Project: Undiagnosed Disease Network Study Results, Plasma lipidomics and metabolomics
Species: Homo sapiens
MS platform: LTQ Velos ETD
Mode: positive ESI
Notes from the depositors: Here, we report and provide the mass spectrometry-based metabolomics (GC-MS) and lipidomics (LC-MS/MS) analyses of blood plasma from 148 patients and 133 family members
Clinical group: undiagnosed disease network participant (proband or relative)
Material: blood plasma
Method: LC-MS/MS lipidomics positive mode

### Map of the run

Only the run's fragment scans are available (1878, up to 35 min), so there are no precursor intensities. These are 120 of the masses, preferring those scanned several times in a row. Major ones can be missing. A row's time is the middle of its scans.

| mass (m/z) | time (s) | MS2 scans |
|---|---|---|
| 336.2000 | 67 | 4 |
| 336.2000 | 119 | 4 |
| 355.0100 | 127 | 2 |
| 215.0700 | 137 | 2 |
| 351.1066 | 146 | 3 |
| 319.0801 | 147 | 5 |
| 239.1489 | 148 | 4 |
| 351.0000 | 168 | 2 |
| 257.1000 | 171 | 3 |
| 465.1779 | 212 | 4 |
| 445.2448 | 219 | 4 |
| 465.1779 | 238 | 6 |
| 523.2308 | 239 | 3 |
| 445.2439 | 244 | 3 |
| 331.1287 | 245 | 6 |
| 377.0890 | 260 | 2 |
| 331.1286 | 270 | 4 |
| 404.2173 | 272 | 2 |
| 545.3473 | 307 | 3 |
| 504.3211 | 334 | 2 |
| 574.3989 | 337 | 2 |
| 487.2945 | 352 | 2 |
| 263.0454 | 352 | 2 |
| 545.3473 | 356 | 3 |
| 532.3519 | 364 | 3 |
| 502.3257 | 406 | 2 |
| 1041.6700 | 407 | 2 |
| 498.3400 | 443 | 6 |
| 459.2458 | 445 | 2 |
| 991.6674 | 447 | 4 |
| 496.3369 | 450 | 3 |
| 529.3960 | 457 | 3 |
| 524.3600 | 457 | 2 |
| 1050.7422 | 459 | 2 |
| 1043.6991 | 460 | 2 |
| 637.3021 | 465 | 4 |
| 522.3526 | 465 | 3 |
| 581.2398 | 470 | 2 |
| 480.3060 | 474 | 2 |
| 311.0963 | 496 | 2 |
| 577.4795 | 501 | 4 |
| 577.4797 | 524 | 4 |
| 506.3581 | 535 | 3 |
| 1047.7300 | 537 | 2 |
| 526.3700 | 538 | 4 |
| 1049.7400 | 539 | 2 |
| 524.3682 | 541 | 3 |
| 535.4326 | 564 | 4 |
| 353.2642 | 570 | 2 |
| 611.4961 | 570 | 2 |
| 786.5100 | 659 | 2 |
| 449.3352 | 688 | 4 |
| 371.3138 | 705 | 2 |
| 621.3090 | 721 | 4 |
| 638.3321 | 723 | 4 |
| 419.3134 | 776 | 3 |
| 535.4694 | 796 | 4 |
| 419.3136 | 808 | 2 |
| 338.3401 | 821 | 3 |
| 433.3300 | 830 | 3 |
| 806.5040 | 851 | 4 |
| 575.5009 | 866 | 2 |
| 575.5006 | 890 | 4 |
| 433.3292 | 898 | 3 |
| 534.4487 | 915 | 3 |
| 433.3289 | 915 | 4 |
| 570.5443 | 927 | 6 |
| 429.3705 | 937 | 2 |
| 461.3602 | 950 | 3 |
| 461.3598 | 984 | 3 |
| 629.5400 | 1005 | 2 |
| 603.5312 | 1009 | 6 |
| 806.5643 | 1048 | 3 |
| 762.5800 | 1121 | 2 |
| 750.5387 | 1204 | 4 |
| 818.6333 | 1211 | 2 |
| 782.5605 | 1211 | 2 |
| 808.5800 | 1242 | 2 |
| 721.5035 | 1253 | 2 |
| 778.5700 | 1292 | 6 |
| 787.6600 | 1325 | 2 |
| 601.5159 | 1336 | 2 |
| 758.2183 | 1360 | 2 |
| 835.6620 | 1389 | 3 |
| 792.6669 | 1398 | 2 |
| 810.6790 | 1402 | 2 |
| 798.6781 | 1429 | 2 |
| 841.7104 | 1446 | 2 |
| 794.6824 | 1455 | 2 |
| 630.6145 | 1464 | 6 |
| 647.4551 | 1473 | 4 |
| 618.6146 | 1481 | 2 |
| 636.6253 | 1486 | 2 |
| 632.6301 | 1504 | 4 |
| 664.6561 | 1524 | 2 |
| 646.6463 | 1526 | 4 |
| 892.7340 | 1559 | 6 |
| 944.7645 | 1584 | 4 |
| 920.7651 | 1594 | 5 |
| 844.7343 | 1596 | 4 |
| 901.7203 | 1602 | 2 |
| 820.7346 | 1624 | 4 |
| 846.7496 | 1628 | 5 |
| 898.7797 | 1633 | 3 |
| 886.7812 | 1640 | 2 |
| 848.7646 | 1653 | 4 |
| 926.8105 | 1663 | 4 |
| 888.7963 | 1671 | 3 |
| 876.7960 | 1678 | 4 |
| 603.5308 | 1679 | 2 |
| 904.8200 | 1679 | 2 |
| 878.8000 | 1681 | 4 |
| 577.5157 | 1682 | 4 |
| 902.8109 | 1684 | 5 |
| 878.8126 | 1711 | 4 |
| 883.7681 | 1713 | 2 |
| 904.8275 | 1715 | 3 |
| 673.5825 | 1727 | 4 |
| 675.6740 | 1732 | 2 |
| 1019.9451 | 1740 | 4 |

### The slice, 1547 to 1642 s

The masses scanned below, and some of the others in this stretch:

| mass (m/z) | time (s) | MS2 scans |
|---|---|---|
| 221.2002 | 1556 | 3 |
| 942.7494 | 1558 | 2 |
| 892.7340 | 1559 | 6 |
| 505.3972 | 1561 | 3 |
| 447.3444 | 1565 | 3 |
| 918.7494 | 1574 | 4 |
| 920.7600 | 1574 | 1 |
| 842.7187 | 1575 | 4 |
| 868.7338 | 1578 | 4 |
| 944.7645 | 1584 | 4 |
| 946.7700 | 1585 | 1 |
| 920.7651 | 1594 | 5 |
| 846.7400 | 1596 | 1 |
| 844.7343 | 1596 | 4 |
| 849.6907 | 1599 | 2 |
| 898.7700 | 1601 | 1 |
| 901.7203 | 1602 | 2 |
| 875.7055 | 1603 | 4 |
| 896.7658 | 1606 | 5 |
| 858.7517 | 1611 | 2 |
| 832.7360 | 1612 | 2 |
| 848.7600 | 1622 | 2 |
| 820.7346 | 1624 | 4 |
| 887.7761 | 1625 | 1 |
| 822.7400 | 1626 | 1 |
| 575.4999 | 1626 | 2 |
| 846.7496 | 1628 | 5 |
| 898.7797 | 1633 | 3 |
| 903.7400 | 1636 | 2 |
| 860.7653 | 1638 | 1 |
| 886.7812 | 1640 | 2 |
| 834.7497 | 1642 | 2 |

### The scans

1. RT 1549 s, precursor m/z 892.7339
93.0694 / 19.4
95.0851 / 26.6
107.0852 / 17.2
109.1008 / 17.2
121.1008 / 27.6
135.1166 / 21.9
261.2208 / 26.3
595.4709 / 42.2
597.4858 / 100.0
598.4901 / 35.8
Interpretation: triacylglycerol; TG 54:8; C57H94O6; [M+NH4]+. Only the total of carbons and double bonds is known.
Peak formulas, by exact mass: 597.4858: C39H65O4+ | 595.4709: C39H63O4+ | 261.2208: C18H29O+ | 135.1166: C10H15+ | 121.1008: C9H13+ | 109.1008: C8H13+ | 107.0852: C8H11+ | 95.0851: C7H11+ | 93.0694: C7H9+

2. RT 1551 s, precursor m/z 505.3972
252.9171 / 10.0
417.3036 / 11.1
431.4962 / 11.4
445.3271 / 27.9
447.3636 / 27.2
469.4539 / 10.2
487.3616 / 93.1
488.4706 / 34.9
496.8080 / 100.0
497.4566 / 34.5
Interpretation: Best ion formula, uncertain: C30H53N2O4+. A better scan would help confirm this.

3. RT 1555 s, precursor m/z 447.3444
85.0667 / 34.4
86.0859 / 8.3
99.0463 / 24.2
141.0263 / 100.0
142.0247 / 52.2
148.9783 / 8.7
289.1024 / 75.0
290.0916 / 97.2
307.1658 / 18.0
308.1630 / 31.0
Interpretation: Best ion formula, uncertain: C28H47O4+. A better scan would help confirm this. Much of the strong signal is not assigned to this ion.

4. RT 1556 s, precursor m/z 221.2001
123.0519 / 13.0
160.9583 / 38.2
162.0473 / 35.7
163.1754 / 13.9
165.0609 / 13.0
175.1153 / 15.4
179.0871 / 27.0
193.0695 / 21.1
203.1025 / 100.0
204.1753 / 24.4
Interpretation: Losses from the precursor: NH3 to 204.1753. No confident formula. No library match.

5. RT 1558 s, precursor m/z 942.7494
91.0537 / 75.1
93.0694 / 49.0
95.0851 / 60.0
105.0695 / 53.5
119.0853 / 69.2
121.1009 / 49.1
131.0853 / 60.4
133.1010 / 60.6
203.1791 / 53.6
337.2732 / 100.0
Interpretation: Level 3: TG 58:11 | C61H96O6 | [M+NH4]+.
Peak formulas, by exact mass: 337.2732: C21H37O3+ | 203.1791: C15H23+ | 133.1010: C10H13+ | 131.0853: C10H11+ | 121.1009: C9H13+ | 119.0853: C9H11+ | 105.0695: C8H9+ | 95.0851: C7H11+ | 93.0694: C7H9+ | 91.0537: C7H7+

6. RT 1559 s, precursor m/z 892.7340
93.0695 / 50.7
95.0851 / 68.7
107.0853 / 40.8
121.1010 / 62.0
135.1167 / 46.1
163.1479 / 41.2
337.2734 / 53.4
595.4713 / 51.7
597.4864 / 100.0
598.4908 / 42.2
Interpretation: [M+NH4]+ of TG 54:8, C57H94O6 (rule-based lipid annotation). Sum composition; the individual chains are not resolved.
Peak formulas, by exact mass: 597.4864: C39H65O4+ | 595.4713: C39H63O4+ | 337.2734: C21H37O3+ | 163.1479: C12H19+ | 135.1167: C10H15+ | 121.1010: C9H13+ | 107.0853: C8H11+ | 95.0851: C7H11+ | 93.0695: C7H9+

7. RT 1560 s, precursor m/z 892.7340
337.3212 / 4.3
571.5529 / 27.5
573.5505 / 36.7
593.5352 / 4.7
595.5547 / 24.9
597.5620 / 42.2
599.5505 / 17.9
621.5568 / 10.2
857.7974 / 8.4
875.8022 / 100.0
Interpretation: Best ion formula, uncertain: C57H98NO6+.

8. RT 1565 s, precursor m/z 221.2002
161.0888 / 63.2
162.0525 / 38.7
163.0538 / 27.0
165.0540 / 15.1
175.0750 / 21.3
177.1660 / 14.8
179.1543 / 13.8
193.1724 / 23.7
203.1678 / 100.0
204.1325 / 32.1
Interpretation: Losses from the precursor: C3H6 to 179.1543. No confident formula. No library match.

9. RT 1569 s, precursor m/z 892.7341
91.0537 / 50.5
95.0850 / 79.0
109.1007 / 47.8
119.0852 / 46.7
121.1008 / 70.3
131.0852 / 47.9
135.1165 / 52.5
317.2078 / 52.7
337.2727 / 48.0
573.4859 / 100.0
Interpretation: [M+NH4]+ of TG 54:8, C57H94O6 (rule-based lipid annotation). Sum composition; the individual chains are not resolved.
Peak formulas, by exact mass: 573.4859: C37H65O4+ | 337.2727: C21H37O3+ | 135.1165: C10H15+ | 131.0852: C10H11+ | 121.1008: C9H13+ | 119.0852: C9H11+ | 109.1007: C8H13+ | 95.0850: C7H11+ | 91.0537: C7H7+

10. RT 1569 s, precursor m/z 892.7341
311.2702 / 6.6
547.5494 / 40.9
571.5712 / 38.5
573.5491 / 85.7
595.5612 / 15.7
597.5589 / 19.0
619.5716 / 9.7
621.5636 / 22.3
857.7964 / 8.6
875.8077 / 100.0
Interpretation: Best ion formula, uncertain: C57H98NO6+.

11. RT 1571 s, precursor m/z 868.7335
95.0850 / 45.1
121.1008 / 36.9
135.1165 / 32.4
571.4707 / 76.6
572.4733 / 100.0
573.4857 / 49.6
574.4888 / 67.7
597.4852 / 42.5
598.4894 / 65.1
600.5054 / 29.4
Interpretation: [M+NH4]+ of TG 52:6, C55H94O6 (rule-based lipid annotation).
Peak formulas, by exact mass: 597.4852: C39H65O4+ | 573.4857: C37H65O4+ | 571.4707: C37H63O4+ | 135.1165: C10H15+ | 121.1008: C9H13+ | 95.0850: C7H11+

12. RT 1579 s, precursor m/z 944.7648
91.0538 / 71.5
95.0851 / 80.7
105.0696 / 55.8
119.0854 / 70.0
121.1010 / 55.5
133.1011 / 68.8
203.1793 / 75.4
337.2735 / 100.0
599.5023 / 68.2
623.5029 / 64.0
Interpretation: [M+NH4]+ of TG 58:10, C61H98O6 (rule-based lipid annotation).
Peak formulas, by exact mass: 623.5029: C41H67O4+ | 599.5023: C39H67O4+ | 337.2735: C21H37O3+ | 203.1793: C15H23+ | 133.1011: C10H13+ | 121.1010: C9H13+ | 119.0854: C9H11+ | 105.0696: C8H9+ | 95.0851: C7H11+ | 91.0538: C7H7+

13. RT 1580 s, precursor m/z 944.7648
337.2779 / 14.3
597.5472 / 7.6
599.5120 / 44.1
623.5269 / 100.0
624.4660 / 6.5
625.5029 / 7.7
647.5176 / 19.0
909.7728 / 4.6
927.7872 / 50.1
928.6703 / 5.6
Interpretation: Best ion formula, uncertain: C61H102NO6+.
Peak formulas, by exact mass: 623.5269: C41H69NO3+•

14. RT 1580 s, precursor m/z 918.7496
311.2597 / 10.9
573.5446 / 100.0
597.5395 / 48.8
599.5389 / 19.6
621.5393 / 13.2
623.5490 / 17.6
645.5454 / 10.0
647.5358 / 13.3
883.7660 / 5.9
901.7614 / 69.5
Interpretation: Ion C59H100NO6+, likely [M+NH4]+ of C59H96O6; structure open.
Peak formulas, by exact mass: 647.5358: C44H71O3+ | 599.5389: C40H71O3+ | 597.5395: C44H69+ | 573.5446: C35H73O5+ | 311.2597: C22H33N+•

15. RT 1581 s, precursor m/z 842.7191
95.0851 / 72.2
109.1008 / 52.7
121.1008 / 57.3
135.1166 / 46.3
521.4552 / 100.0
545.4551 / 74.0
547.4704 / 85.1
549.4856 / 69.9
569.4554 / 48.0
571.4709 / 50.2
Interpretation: triacylglycerol; TG 50:5; C53H92O6; [M+NH4]+.
Peak formulas, by exact mass: 571.4709: C37H63O4+ | 569.4554: C37H61O4+ | 549.4856: C35H65O4+ | 547.4704: C35H63O4+ | 545.4551: C35H61O4+ | 521.4552: C33H61O4+ | 135.1166: C10H15+ | 121.1008: C9H13+ | 109.1008: C8H13+ | 95.0851: C7H11+

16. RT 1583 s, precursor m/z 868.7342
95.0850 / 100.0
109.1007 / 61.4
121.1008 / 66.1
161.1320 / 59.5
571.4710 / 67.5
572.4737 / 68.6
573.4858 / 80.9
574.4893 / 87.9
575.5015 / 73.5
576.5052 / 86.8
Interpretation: Level 3: TG 52:6 | C55H94O6 | [M+NH4]+. Sum composition; the individual chains are not resolved.
Peak formulas, by exact mass: 575.5015: C37H67O4+ | 573.4858: C37H65O4+ | 571.4710: C37H63O4+ | 161.1320: C12H17+ | 121.1008: C9H13+ | 109.1007: C8H13+ | 95.0850: C7H11+

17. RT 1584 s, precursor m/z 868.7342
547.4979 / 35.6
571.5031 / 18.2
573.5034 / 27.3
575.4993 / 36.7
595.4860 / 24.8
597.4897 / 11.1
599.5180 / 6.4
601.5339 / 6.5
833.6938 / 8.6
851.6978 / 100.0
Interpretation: The ion is C55H98NO6+.

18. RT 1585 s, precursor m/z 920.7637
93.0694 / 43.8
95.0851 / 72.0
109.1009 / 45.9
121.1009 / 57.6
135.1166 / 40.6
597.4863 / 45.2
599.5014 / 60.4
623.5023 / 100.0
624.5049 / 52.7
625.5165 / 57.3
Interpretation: Level 3: TG 56:8 | C59H98O6 | [M+NH4]+.
Peak formulas, by exact mass: 625.5165: C41H69O4+ | 623.5023: C41H67O4+ | 599.5014: C39H67O4+ | 597.4863: C39H65O4+ | 135.1166: C10H15+ | 121.1009: C9H13+ | 109.1009: C8H13+ | 95.0851: C7H11+ | 93.0694: C7H9+

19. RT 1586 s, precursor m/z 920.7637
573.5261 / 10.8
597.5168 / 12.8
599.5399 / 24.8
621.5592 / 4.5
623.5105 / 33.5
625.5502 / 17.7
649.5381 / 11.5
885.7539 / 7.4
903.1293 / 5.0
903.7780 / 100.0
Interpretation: Best ion formula, uncertain: C59H102NO6+. A better scan would help confirm this.

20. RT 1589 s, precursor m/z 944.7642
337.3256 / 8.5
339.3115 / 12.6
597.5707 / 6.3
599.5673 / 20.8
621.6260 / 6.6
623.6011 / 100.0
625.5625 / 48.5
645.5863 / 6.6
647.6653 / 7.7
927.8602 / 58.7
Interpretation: Best ion formula, uncertain: C61H102NO6+.

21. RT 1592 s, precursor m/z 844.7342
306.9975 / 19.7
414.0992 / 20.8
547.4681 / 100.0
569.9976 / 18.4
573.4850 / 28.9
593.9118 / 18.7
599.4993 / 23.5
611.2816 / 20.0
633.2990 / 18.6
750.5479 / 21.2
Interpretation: Lipid: TG 50:4 (C53H94O6, [M+NH4]+).
Peak formulas, by exact mass: 599.4993: C39H67O4+ | 573.4850: C37H65O4+

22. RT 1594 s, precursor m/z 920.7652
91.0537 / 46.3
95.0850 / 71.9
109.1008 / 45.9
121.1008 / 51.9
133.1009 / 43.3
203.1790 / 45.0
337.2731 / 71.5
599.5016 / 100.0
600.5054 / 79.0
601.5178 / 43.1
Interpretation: triacylglycerol; TG 56:8; C59H98O6; [M+NH4]+.
Peak formulas, by exact mass: 601.5178: C39H69O4+ | 599.5016: C39H67O4+ | 337.2731: C21H37O3+ | 203.1790: C15H23+ | 133.1009: C10H13+ | 121.1008: C9H13+ | 109.1008: C8H13+ | 95.0850: C7H11+ | 91.0537: C7H7+

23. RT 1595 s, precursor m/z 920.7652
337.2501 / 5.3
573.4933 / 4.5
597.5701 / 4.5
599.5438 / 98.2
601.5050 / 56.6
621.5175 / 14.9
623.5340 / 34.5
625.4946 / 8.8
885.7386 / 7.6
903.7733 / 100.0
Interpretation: The ion is C59H102NO6+. A better scan would help confirm this.

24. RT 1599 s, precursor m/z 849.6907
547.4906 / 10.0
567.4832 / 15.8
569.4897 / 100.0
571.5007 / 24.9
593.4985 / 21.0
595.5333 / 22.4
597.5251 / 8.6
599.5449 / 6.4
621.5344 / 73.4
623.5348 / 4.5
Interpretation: Comes out with scan 21, and together they fit one molecule, C53H94O6, as [M+NH4]+ there and [M+Na]+ here. That would make the ion C53H94NaO6+.

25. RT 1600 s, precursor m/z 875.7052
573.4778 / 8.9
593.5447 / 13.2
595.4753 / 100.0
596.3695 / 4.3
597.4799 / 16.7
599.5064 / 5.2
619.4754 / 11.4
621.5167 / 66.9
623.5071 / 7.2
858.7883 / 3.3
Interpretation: Best ion formula, uncertain: C55H96NaO6+. A better scan would help confirm this.

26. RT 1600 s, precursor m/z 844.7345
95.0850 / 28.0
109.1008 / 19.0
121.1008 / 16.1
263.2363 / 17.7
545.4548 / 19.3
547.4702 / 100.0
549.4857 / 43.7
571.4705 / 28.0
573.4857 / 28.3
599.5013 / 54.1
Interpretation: [M+NH4]+ of TG 50:4, C53H94O6 (rule-based lipid annotation).
Peak formulas, by exact mass: 599.5013: C39H67O4+ | 573.4857: C37H65O4+ | 571.4705: C37H63O4+ | 549.4857: C35H65O4+ | 547.4702: C35H63O4+ | 545.4548: C35H61O4+ | 263.2363: C18H31O+ | 121.1008: C9H13+ | 109.1008: C8H13+ | 95.0850: C7H11+

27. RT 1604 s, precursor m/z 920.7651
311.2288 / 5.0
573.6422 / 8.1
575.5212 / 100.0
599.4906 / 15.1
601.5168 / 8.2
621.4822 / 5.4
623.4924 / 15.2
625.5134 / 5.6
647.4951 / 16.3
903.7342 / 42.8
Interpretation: Ion C59H102NO6+, likely [M+NH4]+ of C59H98O6; structure open. Likely class: Glycerolipids.
Peak formulas, by exact mass: 601.5168: C39H69O4+ | 599.4906: C38H65NO4+• | 575.5212: C34H71O6+

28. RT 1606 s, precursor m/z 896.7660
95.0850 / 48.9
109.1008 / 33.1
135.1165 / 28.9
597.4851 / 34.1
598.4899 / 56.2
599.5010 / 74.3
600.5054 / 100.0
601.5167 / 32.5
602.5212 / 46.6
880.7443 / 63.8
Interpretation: [M+NH4]+ of TG 54:6, C57H98O6 (rule-based lipid annotation).
Peak formulas, by exact mass: 601.5167: C39H69O4+ | 599.5010: C39H67O4+ | 597.4851: C39H65O4+ | 135.1165: C10H15+ | 109.1008: C8H13+ | 95.0850: C7H11+

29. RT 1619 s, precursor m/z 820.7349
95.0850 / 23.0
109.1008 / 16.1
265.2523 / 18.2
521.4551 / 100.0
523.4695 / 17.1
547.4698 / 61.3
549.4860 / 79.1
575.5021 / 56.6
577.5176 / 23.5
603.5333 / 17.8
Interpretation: triacylglycerol; TG 48:2; C51H94O6; [M+NH4]+.
Peak formulas, by exact mass: 603.5333: C39H71O4+ | 577.5176: C37H69O4+ | 575.5021: C37H67O4+ | 549.4860: C35H65O4+ | 547.4698: C35H63O4+ | 523.4695: C33H63O4+ | 521.4551: C33H61O4+ | 265.2523: C18H33O+ | 109.1008: C8H13+ | 95.0850: C7H11+

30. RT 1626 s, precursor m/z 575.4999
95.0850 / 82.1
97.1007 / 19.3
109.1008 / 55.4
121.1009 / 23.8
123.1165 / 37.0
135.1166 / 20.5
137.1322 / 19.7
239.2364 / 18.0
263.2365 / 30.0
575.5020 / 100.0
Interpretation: The ion is C37H67O4+.
Peak formulas, by exact mass: 575.5020: C37H67O4+ (precursor) | 263.2365: C18H31O+ | 239.2364: C16H31O+ | 137.1322: C10H17+ | 135.1166: C10H15+ | 123.1165: C9H15+ | 121.1009: C9H13+ | 109.1008: C8H13+ | 97.1007: C7H13+ | 95.0850: C7H11+

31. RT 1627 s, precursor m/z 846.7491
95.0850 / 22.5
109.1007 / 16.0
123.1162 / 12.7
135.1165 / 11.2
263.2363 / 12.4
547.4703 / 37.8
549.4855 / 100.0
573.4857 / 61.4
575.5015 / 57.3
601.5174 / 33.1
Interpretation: [M+NH4]+ of TG 50:3, C53H96O6 (rule-based lipid annotation). Sum composition; the individual chains are not resolved.
Peak formulas, by exact mass: 601.5174: C39H69O4+ | 575.5015: C37H67O4+ | 573.4857: C37H65O4+ | 549.4855: C35H65O4+ | 547.4703: C35H63O4+ | 263.2363: C18H31O+ | 135.1165: C10H15+ | 123.1162: C9H15+ | 109.1007: C8H13+ | 95.0850: C7H11+

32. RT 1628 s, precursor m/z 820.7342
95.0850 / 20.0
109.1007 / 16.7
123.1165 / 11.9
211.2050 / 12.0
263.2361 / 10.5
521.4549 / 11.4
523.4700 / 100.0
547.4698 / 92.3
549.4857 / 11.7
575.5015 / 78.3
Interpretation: Lipid: TG 48:2 (C51H94O6, [M+NH4]+).
Peak formulas, by exact mass: 575.5015: C37H67O4+ | 549.4857: C35H65O4+ | 547.4698: C35H63O4+ | 523.4700: C33H63O4+ | 521.4549: C33H61O4+ | 263.2361: C18H31O+ | 211.2050: C14H27O+ | 123.1165: C9H15+ | 109.1007: C8H13+ | 95.0850: C7H11+

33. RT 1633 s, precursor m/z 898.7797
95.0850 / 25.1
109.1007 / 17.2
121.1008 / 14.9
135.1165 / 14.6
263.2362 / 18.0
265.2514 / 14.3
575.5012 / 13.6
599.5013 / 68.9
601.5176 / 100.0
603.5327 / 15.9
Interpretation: [M+NH4]+ of TG 54:5, C57H100O6 (rule-based lipid annotation).
Peak formulas, by exact mass: 603.5327: C39H71O4+ | 601.5176: C39H69O4+ | 599.5013: C39H67O4+ | 575.5012: C37H67O4+ | 265.2514: C18H33O+ | 263.2362: C18H31O+ | 135.1165: C10H15+ | 121.1008: C9H13+ | 109.1007: C8H13+ | 95.0850: C7H11+

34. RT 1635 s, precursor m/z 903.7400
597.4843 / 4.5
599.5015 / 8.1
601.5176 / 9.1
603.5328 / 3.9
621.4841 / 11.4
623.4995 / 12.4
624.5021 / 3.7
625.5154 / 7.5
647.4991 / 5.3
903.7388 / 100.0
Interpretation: Ion C57H100NaO6+, likely [M+Na]+ of C57H100O6; structure open.
Peak formulas, by exact mass: 903.7388: C57H100NaO6+ (precursor) | 647.4991: C41H68NaO4+ | 603.5328: C39H71O4+ | 601.5176: C39H69O4+ | 599.5015: C39H67O4+

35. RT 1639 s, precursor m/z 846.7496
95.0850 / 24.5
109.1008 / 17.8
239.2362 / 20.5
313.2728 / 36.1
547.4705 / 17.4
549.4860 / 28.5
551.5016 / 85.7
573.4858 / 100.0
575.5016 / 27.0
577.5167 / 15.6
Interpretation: Lipid: TG 50:3 (C53H96O6, [M+NH4]+). Only the total of carbons and double bonds is known.
Peak formulas, by exact mass: 577.5167: C37H69O4+ | 575.5016: C37H67O4+ | 573.4858: C37H65O4+ | 551.5016: C35H67O4+ | 549.4860: C35H65O4+ | 547.4705: C35H63O4+ | 313.2728: C19H37O3+ | 239.2362: C16H31O+ | 109.1008: C8H13+ | 95.0850: C7H11+

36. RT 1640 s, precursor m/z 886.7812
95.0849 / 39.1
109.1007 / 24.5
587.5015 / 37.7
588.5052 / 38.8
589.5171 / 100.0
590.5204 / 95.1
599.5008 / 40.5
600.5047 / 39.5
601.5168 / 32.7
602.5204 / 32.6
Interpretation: Lipid: TG 53:4 (C56H100O6, [M+NH4]+). Only the total of carbons and double bonds is known.
Peak formulas, by exact mass: 601.5168: C39H69O4+ | 599.5008: C39H67O4+ | 589.5171: C38H69O4+ | 587.5015: C38H67O4+ | 109.1007: C8H13+ | 95.0849: C7H11+

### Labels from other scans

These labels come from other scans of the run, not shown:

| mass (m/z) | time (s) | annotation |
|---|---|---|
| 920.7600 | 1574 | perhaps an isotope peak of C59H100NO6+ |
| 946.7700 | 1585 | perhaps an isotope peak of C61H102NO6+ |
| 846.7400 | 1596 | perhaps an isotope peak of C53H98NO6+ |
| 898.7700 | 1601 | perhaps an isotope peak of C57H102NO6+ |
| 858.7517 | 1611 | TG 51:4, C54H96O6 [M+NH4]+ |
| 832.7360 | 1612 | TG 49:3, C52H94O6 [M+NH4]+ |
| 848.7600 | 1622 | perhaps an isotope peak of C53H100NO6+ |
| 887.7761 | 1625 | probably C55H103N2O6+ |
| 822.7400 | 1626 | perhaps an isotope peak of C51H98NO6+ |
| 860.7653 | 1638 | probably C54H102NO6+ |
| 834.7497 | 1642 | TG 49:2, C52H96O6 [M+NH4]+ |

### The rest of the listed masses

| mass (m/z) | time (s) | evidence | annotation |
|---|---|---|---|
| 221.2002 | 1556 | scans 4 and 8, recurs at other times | no label (perhaps background, or a peak's tail) |
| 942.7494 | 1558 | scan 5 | TG 58:11, C61H96O6 [M+NH4]+ |
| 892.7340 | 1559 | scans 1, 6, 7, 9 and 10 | TG 54:8, C57H94O6 [M+NH4]+ |
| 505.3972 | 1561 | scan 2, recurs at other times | tentatively C30H53N2O4+ (perhaps background, or a peak's tail) |
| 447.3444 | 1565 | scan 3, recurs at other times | tentatively C28H47O4+ (the spectrum may be mixed) (perhaps background, or a peak's tail) |
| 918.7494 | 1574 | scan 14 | probably C59H96O6 [M+NH4]+ |
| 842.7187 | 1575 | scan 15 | TG 50:5, C53H92O6 [M+NH4]+ |
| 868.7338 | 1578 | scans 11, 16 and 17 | TG 52:6, C55H94O6 [M+NH4]+ |
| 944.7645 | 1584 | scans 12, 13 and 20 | TG 58:10, C61H98O6 [M+NH4]+ |
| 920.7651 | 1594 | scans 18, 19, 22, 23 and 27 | TG 56:8, C59H98O6 [M+NH4]+ |
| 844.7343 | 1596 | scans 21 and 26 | TG 50:4, C53H94O6 [M+NH4]+ |
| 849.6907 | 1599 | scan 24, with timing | probably [M+Na]+ of the molecule that gives 844.7343 (TG 50:4) |
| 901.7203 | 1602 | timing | probably [M+Na]+ of the molecule that gives 896.7658 (TG 54:6) |
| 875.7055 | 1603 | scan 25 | tentatively C55H96NaO6+ |
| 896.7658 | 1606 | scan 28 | TG 54:6, C57H98O6 [M+NH4]+ |
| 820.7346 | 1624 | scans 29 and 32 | TG 48:2, C51H94O6 [M+NH4]+ |
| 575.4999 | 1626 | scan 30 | C37H67O4+ |
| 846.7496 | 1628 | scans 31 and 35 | TG 50:3, C53H96O6 [M+NH4]+ |
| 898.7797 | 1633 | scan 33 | TG 54:5, C57H100O6 [M+NH4]+ |
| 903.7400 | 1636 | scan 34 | probably C57H100O6 [M+Na]+ |
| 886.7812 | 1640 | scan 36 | TG 53:4, C56H100O6 [M+NH4]+ |

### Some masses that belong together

- At 1596 s, 2 masses probably come from one molecule, TG 50:4 (C53H94O6): 844.7343 [M+NH4]+ and 849.6907 [M+Na]+.
- At 1606 s, 2 masses probably come from one molecule, TG 54:6 (C57H98O6): 896.7658 [M+NH4]+ and 901.7203 [M+Na]+.